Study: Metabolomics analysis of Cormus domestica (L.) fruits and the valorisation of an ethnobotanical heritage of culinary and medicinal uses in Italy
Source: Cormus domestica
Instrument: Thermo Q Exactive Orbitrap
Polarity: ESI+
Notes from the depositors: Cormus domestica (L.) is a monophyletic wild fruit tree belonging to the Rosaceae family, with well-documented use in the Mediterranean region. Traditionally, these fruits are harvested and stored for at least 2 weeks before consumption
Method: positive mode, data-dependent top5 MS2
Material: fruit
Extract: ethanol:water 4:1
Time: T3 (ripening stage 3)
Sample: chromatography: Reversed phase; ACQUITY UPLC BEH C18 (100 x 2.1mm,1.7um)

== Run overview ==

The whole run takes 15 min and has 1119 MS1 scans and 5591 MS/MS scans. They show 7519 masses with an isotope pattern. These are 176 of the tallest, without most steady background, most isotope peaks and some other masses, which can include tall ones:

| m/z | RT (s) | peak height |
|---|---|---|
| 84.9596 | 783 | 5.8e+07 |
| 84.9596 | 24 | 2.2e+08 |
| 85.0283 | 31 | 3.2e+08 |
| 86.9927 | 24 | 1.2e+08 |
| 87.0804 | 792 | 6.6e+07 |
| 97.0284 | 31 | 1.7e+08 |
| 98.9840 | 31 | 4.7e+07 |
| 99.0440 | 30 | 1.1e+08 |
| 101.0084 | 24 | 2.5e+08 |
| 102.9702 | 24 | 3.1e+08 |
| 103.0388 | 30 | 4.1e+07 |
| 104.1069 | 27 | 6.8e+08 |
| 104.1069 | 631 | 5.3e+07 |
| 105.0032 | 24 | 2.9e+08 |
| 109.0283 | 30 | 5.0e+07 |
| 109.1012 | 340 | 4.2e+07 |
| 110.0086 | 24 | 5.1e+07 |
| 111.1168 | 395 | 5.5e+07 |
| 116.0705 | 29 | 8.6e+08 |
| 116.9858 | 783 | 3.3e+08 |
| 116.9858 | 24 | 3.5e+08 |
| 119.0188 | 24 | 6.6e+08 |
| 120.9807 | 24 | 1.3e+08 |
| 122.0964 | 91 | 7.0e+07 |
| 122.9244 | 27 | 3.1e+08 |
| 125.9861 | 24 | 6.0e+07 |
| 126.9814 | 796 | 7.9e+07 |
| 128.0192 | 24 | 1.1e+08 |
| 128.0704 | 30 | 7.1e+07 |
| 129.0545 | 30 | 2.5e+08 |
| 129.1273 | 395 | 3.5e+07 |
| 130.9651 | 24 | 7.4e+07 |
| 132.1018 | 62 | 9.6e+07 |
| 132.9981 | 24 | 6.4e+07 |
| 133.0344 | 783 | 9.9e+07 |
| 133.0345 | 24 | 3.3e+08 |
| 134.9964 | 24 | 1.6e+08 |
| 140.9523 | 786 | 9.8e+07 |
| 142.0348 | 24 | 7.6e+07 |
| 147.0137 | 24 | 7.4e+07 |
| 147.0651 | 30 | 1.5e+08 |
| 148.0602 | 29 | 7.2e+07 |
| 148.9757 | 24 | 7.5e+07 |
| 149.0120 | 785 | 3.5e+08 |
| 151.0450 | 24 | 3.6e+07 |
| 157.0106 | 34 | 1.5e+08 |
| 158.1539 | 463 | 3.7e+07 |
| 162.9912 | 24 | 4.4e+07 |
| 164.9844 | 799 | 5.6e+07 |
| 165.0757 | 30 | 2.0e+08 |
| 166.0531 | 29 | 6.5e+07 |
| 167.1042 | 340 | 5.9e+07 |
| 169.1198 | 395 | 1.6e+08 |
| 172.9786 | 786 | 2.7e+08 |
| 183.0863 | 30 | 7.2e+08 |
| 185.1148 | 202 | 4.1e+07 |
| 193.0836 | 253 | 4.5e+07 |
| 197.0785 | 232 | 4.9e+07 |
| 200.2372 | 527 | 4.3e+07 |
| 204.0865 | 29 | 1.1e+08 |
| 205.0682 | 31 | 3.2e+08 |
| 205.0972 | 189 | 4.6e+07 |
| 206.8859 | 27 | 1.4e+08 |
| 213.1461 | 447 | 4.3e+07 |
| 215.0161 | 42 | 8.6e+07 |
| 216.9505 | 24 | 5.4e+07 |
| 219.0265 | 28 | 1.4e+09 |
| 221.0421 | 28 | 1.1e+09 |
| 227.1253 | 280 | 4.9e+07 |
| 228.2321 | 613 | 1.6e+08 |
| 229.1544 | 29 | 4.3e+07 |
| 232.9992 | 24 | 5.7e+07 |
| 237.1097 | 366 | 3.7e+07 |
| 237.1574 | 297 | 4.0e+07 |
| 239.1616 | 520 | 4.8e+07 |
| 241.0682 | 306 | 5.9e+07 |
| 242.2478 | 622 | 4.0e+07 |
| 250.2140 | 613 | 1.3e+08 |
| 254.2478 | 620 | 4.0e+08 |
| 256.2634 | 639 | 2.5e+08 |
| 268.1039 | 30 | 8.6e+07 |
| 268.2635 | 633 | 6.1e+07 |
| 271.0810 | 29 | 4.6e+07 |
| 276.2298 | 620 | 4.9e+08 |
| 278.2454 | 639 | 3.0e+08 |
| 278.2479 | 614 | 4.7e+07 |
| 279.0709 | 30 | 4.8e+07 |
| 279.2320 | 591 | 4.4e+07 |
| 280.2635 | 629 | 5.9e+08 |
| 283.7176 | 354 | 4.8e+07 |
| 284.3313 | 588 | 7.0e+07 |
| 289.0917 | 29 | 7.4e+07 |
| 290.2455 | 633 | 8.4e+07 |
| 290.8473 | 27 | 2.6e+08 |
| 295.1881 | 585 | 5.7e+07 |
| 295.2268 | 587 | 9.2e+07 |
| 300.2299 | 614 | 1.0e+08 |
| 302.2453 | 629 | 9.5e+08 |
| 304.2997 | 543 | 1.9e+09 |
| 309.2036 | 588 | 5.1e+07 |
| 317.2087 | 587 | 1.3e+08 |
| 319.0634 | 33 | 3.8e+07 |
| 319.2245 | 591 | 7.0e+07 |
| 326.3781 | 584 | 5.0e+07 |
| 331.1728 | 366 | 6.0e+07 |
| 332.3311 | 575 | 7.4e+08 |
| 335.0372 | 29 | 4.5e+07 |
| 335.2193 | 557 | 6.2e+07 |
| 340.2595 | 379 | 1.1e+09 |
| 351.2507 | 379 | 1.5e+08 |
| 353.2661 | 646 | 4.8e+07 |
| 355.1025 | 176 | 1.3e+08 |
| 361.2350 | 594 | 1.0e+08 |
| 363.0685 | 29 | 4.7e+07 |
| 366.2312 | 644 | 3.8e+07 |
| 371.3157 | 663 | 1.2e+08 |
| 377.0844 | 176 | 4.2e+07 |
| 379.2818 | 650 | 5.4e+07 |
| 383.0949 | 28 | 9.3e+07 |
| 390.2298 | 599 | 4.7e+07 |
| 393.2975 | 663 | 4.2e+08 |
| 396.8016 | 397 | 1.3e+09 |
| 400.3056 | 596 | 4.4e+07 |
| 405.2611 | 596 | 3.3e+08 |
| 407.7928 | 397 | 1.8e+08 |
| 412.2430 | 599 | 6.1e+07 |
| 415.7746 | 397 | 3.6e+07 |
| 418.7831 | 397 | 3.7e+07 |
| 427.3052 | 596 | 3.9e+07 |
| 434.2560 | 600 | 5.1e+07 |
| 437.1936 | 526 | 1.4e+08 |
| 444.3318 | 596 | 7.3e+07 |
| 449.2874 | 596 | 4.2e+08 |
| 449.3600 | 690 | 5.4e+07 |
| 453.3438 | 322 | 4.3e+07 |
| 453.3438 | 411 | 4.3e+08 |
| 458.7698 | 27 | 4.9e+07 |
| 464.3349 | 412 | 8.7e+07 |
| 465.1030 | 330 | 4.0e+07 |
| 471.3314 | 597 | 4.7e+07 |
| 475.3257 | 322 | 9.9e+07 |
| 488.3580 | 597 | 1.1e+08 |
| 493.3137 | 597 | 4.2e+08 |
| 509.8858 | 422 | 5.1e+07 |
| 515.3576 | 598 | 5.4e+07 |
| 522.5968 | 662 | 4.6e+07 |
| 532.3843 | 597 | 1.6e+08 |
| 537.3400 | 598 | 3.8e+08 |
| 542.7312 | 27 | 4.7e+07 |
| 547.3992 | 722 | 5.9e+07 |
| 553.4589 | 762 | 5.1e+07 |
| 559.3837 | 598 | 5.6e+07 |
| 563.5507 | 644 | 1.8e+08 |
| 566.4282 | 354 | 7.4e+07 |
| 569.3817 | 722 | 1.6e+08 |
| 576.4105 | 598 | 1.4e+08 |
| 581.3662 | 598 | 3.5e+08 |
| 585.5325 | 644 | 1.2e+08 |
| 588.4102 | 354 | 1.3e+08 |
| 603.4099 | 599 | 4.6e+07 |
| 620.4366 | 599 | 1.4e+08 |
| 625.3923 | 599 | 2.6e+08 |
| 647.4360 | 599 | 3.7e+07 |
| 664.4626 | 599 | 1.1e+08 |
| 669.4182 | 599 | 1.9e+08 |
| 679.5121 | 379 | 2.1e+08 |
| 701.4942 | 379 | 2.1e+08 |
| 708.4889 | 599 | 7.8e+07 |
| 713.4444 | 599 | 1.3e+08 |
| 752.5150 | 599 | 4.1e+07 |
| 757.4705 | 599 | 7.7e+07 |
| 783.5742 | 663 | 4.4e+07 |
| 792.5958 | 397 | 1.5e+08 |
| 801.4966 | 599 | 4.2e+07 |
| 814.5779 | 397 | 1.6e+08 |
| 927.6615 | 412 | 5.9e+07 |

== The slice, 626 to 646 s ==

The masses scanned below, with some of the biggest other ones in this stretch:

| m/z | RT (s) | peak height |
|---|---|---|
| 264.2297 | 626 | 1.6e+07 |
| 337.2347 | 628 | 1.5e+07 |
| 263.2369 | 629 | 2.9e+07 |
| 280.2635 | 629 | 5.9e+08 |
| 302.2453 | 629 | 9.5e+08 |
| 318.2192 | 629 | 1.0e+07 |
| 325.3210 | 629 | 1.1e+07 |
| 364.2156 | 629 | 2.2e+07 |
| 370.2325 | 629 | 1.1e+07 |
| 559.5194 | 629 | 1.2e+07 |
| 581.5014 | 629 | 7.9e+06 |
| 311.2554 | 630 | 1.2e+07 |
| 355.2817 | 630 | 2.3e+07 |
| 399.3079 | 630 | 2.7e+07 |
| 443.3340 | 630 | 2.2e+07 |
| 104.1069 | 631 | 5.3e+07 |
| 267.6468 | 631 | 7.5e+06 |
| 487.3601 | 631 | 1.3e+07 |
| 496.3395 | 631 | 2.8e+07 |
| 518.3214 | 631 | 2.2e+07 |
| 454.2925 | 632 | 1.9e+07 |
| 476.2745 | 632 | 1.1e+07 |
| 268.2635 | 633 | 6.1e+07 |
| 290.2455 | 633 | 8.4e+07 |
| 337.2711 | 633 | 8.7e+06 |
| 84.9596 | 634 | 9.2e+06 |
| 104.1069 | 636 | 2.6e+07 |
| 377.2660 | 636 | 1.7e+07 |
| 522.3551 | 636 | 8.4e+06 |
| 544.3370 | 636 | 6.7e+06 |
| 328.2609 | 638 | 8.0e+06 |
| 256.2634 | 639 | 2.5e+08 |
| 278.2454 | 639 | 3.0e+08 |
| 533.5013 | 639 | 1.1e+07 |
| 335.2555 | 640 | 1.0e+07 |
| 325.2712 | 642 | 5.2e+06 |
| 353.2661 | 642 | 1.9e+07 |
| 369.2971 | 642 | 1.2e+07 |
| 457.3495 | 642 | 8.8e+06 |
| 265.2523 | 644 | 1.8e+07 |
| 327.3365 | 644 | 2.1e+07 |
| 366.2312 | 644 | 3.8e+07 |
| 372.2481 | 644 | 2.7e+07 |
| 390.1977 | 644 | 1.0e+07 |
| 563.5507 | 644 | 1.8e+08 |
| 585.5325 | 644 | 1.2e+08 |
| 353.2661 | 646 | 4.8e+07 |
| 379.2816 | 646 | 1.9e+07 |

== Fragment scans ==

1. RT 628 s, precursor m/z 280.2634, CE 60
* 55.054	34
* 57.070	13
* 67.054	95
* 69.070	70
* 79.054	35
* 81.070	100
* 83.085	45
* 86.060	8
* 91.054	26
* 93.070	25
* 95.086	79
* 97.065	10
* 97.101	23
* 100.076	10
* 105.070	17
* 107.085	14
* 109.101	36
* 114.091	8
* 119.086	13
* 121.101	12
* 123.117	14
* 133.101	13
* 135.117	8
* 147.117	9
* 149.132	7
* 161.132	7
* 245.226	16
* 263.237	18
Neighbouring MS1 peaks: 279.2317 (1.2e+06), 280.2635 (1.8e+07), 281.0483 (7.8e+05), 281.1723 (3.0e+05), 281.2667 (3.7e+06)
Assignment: Ion formula C18H34NO+; adduct and structure open. Class: Fatty Acyls.

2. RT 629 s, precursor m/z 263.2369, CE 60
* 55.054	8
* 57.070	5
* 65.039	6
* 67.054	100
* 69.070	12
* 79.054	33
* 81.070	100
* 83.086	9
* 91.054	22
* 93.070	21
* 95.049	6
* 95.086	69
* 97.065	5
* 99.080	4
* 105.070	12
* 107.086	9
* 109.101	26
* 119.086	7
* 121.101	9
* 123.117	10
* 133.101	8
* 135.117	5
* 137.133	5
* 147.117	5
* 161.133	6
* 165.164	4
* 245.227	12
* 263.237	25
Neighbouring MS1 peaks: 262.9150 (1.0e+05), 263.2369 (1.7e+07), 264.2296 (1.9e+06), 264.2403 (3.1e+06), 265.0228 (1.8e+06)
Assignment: Appears at about the same time as scan 1, and the two masses fit one molecule, C18H33NO, as [M+H]+ there and [M+H-NH3]+ here. That would make the ion C18H31O+.

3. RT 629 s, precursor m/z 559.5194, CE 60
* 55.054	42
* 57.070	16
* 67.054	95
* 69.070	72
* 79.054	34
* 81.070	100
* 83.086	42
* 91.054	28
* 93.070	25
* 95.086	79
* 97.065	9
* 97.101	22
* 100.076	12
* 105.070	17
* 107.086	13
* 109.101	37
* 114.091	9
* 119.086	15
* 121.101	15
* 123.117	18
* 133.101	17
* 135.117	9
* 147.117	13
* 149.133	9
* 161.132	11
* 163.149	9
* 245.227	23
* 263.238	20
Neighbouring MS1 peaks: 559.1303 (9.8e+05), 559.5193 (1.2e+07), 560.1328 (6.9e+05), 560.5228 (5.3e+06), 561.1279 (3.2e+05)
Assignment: Comes out with scan 1, and the two masses fit one molecule, C18H33NO, as [M+H]+ there and [2M+H]+ here. The ion is then C36H67N2O2+.

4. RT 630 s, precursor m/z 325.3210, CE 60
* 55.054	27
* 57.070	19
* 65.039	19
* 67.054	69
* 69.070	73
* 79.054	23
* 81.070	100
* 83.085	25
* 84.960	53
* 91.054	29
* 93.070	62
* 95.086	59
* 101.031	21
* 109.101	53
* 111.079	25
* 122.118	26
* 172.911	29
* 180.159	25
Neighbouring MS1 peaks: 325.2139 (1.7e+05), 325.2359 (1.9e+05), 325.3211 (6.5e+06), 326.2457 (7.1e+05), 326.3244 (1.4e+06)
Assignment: Fragments with one fitting formula: 95.086 C7H11+, 93.070 C7H9+, 81.070 C6H9+, 69.070 C5H9+, 67.054 C5H7+.

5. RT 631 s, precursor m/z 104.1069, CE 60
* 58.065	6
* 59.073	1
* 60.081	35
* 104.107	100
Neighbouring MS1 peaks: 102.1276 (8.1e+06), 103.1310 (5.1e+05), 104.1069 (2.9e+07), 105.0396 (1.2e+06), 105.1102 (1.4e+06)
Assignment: Ion formula C5H14NO+; adduct and structure open. Class: Organonitrogen compounds. Possibly formed in the source.

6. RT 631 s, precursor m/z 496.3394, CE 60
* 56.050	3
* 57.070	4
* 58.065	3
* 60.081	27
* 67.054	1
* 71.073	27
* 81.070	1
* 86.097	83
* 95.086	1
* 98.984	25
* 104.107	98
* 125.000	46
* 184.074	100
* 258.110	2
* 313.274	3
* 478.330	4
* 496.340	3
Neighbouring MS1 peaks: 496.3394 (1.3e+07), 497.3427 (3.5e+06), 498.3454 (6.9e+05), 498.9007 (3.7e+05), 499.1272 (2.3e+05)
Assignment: lysophosphatidylcholine; LPC 16:0; C24H50NO7P; [M+H]+.

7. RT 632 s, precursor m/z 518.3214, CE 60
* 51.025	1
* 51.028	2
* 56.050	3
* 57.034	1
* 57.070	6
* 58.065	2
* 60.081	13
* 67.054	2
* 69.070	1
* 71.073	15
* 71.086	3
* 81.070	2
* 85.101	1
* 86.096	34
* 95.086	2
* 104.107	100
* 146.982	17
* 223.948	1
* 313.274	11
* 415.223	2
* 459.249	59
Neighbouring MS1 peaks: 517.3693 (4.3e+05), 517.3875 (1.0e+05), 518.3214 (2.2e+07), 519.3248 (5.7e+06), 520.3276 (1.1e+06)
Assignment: Appears at about the same time as scan 6, and the two masses fit one molecule, C24H50NO7P, as [M+H]+ there and [M+Na]+ here. [M+Na]+ of LPC 16:0, C24H50NO7P; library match, given at the level the spectrum supports. The spectrum gives chain length, not branching or attachment site.

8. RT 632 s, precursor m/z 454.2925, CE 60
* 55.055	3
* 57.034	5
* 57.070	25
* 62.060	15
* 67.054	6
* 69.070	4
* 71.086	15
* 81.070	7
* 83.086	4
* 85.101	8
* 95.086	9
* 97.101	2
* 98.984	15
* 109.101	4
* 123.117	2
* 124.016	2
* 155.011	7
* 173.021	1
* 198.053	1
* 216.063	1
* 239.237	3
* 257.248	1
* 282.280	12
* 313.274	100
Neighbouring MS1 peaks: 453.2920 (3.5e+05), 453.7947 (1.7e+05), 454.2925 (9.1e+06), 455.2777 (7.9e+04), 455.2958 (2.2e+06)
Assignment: Level 3: LPE 16:0 | C21H44NO7P | [M+H]+. Branching and the place of the chain on the backbone are not determined.

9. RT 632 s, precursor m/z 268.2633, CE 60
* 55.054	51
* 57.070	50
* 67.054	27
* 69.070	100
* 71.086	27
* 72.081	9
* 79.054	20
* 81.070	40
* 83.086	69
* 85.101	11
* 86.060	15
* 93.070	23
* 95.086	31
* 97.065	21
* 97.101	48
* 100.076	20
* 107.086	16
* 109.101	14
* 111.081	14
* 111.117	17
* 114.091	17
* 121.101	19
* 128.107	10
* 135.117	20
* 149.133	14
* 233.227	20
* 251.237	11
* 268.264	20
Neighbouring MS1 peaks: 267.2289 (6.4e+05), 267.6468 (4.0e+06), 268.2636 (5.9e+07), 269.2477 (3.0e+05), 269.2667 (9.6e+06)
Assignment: Level 3: related to FA 18:1 amide, with -CH2 (-14.0157 Da). Formula C17H33NO, [M+H]+. Reads as one CH2 fewer (demethylated form or lower homolog).

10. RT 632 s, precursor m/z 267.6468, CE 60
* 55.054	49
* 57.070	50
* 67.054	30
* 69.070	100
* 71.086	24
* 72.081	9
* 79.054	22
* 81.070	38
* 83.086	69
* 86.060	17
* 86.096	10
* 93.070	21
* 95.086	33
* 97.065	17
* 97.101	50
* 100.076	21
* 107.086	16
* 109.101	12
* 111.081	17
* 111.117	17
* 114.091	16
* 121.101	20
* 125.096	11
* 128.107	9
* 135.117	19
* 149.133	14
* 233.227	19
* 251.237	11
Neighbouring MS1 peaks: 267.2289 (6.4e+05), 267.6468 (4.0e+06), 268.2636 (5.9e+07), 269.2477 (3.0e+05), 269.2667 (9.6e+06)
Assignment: Fragments with one fitting formula: 67.054 C5H7+, 57.070 C4H9+, 55.054 C4H7+.

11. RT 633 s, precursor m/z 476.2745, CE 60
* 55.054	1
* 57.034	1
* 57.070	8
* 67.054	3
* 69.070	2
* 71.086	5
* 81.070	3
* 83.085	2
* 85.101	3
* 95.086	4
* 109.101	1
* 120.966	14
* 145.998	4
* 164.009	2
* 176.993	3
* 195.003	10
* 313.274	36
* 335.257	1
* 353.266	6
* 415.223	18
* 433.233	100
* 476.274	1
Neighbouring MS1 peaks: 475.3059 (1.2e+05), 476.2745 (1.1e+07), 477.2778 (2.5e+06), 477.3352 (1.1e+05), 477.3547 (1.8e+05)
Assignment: Comes out with scan 8, and the two masses fit one molecule, C21H44NO7P, as [M+H]+ there and [M+Na]+ here. C21H44NO7P, seen as [M+Na]+: LPE 16:0. Compound class: lysophosphatidylethanolamine.

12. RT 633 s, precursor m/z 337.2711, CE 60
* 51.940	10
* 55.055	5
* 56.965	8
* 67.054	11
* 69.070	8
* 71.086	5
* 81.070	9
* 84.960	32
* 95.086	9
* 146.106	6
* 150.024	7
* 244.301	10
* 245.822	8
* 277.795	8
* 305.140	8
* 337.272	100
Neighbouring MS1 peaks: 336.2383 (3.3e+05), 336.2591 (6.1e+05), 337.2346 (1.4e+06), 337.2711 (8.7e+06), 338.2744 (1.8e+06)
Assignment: Fragments with one fitting formula: 95.086 C7H11+, 81.070 C6H9+, 69.070 C5H9+, 67.054 C5H7+, 55.055 C4H7+.

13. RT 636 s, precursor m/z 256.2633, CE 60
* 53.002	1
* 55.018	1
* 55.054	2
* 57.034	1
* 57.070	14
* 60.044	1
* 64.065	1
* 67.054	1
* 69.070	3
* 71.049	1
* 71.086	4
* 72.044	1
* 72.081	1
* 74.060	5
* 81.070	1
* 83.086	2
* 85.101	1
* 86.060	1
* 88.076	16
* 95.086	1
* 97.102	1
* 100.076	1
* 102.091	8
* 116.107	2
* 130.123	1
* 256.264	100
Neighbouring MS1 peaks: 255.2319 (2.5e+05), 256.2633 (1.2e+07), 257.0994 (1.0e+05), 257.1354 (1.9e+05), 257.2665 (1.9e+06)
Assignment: [M+H]+, C16H33NO, CCCCCCCCCCCCCCCC(N)=O, Palmitamide [level 2] Shorthand FA 16:0 amide. Branching and double-bond position are not determined by this spectrum.

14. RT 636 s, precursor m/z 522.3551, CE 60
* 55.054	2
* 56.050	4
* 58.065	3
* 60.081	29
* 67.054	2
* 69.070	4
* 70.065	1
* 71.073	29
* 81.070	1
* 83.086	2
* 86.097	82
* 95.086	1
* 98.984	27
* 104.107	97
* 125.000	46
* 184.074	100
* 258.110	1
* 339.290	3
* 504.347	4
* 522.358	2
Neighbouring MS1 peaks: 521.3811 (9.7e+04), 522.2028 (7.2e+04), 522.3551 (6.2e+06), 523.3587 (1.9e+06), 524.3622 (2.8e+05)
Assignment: [M+H]+ of LPC 18:1, C26H52NO7P (rule-based lipid annotation).

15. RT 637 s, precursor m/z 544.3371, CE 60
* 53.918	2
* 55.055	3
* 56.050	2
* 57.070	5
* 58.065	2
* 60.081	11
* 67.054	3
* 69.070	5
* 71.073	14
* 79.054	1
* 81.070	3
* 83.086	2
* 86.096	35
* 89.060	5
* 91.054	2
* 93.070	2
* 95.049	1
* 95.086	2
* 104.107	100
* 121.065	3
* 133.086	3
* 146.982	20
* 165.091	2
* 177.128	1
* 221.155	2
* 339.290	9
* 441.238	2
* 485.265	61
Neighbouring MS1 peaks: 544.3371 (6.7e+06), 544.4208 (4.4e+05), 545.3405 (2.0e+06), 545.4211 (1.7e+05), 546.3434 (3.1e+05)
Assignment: Comes out with scan 14, and together they fit one molecule, C26H52NO7P, as [M+H]+ there and [M+Na]+ here. Lipid LPC 18:1 (C26H52NO7P, [M+Na]+), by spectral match.

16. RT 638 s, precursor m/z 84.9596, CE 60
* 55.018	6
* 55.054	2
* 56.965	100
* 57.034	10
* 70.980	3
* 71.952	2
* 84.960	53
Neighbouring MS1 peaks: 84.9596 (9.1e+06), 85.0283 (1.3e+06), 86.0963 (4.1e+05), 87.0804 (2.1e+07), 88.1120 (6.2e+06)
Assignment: Likely inorganic or metal-containing ion.

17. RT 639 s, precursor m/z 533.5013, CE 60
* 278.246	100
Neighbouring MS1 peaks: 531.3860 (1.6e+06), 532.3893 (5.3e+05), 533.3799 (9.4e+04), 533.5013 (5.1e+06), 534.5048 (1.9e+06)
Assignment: Elutes with scan 13, and the two masses fit one molecule, C16H33NO, as [M+H]+ there and [2M+Na]+ here. So this ion is probably C32H66N2NaO2+.

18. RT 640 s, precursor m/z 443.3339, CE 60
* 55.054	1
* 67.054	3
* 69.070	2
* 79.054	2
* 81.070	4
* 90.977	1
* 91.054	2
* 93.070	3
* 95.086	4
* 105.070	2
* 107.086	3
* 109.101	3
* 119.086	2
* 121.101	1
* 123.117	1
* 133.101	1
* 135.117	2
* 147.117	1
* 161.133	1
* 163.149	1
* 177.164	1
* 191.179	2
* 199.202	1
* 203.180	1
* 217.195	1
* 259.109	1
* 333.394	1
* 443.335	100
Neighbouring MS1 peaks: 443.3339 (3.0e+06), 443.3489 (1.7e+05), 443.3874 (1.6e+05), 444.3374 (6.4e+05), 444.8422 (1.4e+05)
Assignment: C23H48NaO6+; most likely C23H48O6 as [M+Na]+. No structure assigned. Another ion of the same compound would help confirm this.

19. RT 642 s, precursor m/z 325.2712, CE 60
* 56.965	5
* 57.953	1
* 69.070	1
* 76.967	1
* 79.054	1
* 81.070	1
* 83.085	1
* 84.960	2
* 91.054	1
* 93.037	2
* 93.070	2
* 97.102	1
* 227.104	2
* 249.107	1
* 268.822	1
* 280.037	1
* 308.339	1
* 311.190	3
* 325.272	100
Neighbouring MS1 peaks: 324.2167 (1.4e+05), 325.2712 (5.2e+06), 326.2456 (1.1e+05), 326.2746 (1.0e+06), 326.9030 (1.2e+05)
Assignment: Fragments with one fitting formula: 93.070 C7H9+, 83.085 C6H11+, 81.070 C6H9+, 79.054 C6H7+, 69.070 C5H9+.

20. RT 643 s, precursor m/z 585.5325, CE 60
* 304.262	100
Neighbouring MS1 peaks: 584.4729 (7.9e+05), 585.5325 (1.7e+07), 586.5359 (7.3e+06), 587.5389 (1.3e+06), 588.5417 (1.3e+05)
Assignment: Ion formula C36H70N2NaO2+; adduct and structure open. Another ion of the same compound would help confirm this.

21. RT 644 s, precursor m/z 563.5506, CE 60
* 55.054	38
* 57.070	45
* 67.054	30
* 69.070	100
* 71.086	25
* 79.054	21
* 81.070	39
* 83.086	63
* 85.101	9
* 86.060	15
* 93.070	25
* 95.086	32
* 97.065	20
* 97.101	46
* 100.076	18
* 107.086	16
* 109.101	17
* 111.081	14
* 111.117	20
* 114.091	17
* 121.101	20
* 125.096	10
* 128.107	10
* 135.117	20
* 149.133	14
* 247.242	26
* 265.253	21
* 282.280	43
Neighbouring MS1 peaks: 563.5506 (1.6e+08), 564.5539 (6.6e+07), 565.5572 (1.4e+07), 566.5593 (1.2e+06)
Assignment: Ion formula C36H71N2O2+; adduct and structure open. Class: Fatty Acyls.

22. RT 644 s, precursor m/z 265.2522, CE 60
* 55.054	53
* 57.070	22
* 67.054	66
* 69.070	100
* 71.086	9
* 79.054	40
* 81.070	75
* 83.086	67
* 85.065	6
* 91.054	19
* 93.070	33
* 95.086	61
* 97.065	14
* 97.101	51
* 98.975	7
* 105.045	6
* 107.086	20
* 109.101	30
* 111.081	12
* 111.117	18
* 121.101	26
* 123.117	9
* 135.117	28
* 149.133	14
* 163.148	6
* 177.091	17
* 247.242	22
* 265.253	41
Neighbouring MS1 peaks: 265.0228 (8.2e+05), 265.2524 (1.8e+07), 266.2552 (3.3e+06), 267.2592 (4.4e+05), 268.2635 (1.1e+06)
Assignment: Elutes with scan 21, which has this ion among its fragments, so it may be a piece formed before the scan. Going by this scan only: Ion formula C18H33O+; adduct and structure open. Class: Fatty Acyls.

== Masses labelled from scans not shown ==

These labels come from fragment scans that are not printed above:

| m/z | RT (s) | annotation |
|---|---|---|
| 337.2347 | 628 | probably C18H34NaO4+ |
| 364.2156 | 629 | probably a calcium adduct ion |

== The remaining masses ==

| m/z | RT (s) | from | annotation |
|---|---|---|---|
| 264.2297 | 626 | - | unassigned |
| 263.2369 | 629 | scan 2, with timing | probably [M+H-NH3]+ of the molecule that gives 280.2635 (C18H33NO) |
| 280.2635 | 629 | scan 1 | C18H34NO+, which with 302.2453, 318.2192, 559.5194, 581.5014 and 263.2369 fits [M+H]+ of C18H33NO |
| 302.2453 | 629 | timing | probably [M+Na]+ of the molecule that gives 280.2635 (C18H33NO) |
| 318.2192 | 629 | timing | probably [M+K]+ of the molecule that gives 280.2635 (C18H33NO) |
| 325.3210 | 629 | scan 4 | unassigned |
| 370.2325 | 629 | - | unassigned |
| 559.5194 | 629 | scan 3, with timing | probably [2M+H]+ of the molecule that gives 280.2635 (C18H33NO) |
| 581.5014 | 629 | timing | probably [2M+Na]+ of the molecule that gives 280.2635 (C18H33NO) |
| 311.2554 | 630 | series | probably an ethoxylated polymer, in a series with steps of C2H4O |
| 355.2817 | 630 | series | probably an ethoxylated polymer, in a series with steps of C2H4O |
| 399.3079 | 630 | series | probably an ethoxylated polymer, in a series with steps of C2H4O |
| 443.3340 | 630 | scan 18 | probably C23H48O6 [M+Na]+, in a PEG-type series, so probably a contaminant |
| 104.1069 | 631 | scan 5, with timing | C5H14NO+, probably an in-source fragment of the molecule that gives 496.3395 (LPC 16:0) |
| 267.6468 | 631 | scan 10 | unassigned |
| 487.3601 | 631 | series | probably an ethoxylated polymer, in a series with steps of C2H4O |
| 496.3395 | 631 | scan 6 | LPC 16:0, C24H50NO7P [M+H]+ |
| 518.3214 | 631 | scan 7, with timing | probably [M+Na]+ of the molecule that gives 496.3395 (LPC 16:0) |
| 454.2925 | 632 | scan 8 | LPE 16:0, C21H44NO7P [M+H]+ |
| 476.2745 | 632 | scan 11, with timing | probably [M+Na]+ of the molecule that gives 454.2925 (LPE 16:0) |
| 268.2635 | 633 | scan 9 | probably C17H33NO [M+H]+ |
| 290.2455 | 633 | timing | probably [M+Na]+ of the molecule that gives 268.2635 (C17H33NO) |
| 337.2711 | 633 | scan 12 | unassigned |
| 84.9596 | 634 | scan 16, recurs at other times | probably an inorganic or metal-containing ion (perhaps background, or a peak's tail) |
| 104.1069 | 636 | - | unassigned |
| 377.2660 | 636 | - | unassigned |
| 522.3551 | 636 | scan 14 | LPC 18:1, C26H52NO7P [M+H]+ |
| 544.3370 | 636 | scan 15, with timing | probably [M+Na]+ of the molecule that gives 522.3551 (LPC 18:1) |
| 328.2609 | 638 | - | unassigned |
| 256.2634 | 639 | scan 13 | putatively Palmitamide or an isomer, C16H33NO [M+H]+, usually a lab contaminant |
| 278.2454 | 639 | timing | probably [M+Na]+ of the molecule that gives 256.2634 (putatively Palmitamide or an isomer), usually a lab contaminant |
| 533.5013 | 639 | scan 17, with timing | probably [2M+Na]+ of the molecule that gives 256.2634 (putatively Palmitamide or an isomer), usually a lab contaminant |
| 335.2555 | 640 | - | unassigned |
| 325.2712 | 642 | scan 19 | unassigned |
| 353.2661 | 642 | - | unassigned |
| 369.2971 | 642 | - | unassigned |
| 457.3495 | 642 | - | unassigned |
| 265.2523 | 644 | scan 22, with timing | C18H33O+, probably an in-source fragment of the molecule that gives 563.5507 (C36H71N2O2+) |
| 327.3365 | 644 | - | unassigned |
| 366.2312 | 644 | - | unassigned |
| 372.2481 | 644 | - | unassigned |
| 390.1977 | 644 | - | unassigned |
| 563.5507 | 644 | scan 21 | C36H71N2O2+ |
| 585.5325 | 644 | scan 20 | probably C36H70N2NaO2+ |
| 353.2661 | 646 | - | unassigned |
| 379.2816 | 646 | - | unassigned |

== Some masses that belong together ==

- At 629 s, 6 masses probably come from one molecule, C18H33NO: 280.2635 [M+H]+, 302.2453 [M+Na]+, 318.2192 [M+K]+, 559.5194 [2M+H]+, 581.5014 [2M+Na]+ and 263.2369 [M+H-NH3]+.
- At 631 s, 3 masses probably come from one molecule, LPC 16:0 (C24H50NO7P): 496.3395 [M+H]+, 518.3214 [M+Na]+ and 104.1069 fragment.
- At 632 s, 2 masses probably come from one molecule, LPE 16:0 (C21H44NO7P): 454.2925 [M+H]+ and 476.2745 [M+Na]+.
- At 633 s, 2 masses probably come from one molecule, C17H33NO: 268.2635 [M+H]+ and 290.2455 [M+Na]+.
- At 636 s, 2 masses probably come from one molecule, LPC 18:1 (C26H52NO7P): 522.3551 [M+H]+ and 544.3370 [M+Na]+.
- At 639 s, 3 masses probably come from one molecule, putatively Palmitamide or an isomer (C16H33NO), usually a lab contaminant: 256.2634 [M+H]+, 278.2454 [M+Na]+ and 533.5013 [2M+Na]+.